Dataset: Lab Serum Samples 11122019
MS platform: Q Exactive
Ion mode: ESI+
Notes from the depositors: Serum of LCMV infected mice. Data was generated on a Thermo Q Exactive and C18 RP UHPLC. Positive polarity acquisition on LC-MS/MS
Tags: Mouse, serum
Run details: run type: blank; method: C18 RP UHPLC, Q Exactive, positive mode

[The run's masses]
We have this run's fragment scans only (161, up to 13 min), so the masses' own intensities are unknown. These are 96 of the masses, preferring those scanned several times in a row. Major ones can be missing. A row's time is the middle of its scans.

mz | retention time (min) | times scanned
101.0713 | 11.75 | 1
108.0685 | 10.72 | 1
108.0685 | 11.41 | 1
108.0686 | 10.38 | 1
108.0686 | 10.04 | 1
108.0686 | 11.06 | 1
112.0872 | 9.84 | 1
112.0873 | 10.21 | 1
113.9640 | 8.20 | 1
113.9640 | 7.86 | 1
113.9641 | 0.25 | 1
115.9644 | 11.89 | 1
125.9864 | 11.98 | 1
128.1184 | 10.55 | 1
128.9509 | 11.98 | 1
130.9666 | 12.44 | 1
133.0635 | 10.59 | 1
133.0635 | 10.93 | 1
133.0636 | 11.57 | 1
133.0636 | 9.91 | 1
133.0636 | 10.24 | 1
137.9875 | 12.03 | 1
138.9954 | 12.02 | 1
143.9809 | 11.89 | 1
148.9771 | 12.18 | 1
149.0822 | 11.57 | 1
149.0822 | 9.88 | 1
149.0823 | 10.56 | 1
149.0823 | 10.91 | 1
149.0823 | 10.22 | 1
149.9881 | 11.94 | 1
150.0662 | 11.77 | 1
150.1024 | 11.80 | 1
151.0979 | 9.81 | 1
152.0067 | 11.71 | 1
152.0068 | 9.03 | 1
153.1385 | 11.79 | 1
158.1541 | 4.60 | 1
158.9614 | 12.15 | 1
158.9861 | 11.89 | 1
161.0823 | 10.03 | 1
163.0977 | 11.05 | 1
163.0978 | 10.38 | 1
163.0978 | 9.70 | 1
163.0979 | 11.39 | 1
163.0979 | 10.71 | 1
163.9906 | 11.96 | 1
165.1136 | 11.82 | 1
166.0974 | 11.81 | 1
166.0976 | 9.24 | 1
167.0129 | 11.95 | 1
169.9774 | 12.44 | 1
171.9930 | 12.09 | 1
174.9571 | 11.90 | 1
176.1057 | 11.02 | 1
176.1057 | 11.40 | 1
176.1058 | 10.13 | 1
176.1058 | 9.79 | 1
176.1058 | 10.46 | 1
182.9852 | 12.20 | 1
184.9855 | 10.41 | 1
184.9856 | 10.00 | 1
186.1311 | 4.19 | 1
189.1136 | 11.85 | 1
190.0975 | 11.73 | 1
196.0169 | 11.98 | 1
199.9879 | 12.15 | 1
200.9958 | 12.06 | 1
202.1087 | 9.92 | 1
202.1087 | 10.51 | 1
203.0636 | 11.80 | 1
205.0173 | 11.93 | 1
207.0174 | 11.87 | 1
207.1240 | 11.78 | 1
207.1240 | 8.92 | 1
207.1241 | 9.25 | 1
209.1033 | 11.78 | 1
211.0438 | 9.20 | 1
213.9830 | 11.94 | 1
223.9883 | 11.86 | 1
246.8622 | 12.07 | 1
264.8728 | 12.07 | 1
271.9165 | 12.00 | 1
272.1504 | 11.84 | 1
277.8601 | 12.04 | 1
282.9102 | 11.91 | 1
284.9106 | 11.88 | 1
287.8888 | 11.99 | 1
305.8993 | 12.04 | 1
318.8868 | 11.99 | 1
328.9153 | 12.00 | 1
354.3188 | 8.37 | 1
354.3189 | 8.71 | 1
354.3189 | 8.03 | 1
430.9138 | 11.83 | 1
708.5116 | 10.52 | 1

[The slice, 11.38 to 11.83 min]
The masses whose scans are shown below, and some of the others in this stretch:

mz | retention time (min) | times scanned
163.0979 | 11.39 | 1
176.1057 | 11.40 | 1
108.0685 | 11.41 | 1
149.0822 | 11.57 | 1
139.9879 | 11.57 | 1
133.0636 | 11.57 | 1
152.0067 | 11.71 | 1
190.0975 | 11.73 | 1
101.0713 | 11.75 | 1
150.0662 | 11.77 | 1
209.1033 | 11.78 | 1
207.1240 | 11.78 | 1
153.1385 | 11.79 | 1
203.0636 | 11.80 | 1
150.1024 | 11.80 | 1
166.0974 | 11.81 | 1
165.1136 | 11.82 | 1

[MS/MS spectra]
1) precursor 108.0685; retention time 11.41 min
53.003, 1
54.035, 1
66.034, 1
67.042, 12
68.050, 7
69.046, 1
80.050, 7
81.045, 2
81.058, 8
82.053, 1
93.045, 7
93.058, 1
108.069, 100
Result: Neutral losses: HCN to 81.058. Small ions: 93.045 C5H5N2+, 81.045 C4H5N2+, 80.050 C5H6N+, 68.050 C4H6N+, 66.034 C4H4N+.

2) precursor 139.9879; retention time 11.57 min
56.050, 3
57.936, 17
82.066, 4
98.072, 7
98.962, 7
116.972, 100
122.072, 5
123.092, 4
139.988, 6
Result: Probably not a sample metabolite as such: nickel adduct ion, NiC4H6N2+. Estimated probability 0.60.

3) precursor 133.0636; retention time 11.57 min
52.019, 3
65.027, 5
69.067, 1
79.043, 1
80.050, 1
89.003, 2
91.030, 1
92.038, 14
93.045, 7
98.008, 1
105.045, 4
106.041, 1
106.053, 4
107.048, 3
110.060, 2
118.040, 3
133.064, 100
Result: Neutral losses: HCN to 106.053. Small ions: 118.040 C6H4N3+, 106.041 C5H4N3+, 105.045 C6H5N2+, 93.045 C5H5N2+, 91.030 C5H3N2+, 80.050 C5H6N+.

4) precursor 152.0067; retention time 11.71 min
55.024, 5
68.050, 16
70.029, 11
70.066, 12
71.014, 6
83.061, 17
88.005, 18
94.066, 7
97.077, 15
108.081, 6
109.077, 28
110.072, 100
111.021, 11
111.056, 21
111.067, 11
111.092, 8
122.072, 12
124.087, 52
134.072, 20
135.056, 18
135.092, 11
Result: Best ion formula, uncertain: C3H3N3NaO3+. May be an in-source fragment.

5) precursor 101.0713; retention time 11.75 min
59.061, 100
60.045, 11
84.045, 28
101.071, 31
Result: Best ion formula, uncertain: C4H9N2O+. Estimated probability 0.90.
Peak assignments: m/z 101.071 C4H9N2O+ (precursor) | m/z 84.045 C4H6NO+ (loss of NH3) | m/z 60.045 C2H6NO+ (loss of C2H3N) | m/z 59.061 C2H7N2+ (loss of C2H2O)

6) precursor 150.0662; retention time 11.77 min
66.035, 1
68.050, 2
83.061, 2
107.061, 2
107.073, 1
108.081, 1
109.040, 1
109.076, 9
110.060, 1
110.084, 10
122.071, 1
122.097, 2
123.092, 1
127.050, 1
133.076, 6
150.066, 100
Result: Best ion formula, uncertain: C7H8N3O+.

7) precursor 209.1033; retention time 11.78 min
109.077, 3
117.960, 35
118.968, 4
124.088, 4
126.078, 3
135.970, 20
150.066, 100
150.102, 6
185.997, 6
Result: Best ion formula, uncertain: C9H13N4O2+. This scan alone may not settle the call. Estimated probability 0.75.
Peak assignments: m/z 150.066 C7H8N3O+ (loss of C2H5NO)

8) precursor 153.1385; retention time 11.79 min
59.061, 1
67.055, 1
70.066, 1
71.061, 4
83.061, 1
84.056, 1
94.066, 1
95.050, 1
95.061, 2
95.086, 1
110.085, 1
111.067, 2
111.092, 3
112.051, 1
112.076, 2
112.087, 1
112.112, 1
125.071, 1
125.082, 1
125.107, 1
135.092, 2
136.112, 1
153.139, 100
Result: Best ion formula, uncertain: C9H17N2+. Estimated probability 0.90.
Peak assignments: m/z 153.139 C9H17N2+ (precursor) | m/z 136.112 C9H14N+ (loss of NH3) | m/z 125.107 C7H13N2+ (loss of C2H4) | m/z 112.112 C7H14N+ (loss of C2H3N) | m/z 111.092 C6H11N2+ (loss of C3H6) | m/z 95.086 C7H11+ (loss of C2H6N2) | m/z 95.061 C5H7N2+ (loss of C4H10) | m/z 94.066 C6H8N+ (loss of C3H9N) | m/z 83.061 C4H7N2+ (loss of C5H10) | m/z 71.061 C3H7N2+ (loss of C6H10) | m/z 70.066 C4H8N+ (loss of C5H9N) | m/z 67.055 C5H7+ (loss of C4H10N2) | m/z 59.061 C2H7N2+ (loss of C7H10)

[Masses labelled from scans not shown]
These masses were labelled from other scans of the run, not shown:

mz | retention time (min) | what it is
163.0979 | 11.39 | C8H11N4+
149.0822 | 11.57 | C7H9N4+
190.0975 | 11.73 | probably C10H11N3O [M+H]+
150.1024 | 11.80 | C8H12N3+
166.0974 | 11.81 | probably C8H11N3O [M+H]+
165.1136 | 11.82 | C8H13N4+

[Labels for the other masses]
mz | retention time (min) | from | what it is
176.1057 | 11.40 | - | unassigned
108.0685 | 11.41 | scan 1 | unassigned
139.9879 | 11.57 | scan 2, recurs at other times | probably a nickel adduct ion (perhaps background, or a peak's tail)
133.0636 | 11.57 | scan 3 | unassigned
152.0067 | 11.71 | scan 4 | tentatively C3H3N3NaO3+
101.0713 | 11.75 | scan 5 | tentatively C4H9N2O+
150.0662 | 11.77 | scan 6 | tentatively C7H8N3O+
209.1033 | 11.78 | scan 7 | tentatively C9H13N4O2+
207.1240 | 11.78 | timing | probably [M+NH4]+ of the molecule that gives 190.0975 (C10H11N3O)
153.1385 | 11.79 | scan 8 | tentatively C9H17N2+
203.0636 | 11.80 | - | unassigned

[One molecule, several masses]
- At 11.73 min, 2 masses probably come from one molecule, C10H11N3O: 190.0975 [M+H]+ and 207.1240 [M+NH4]+.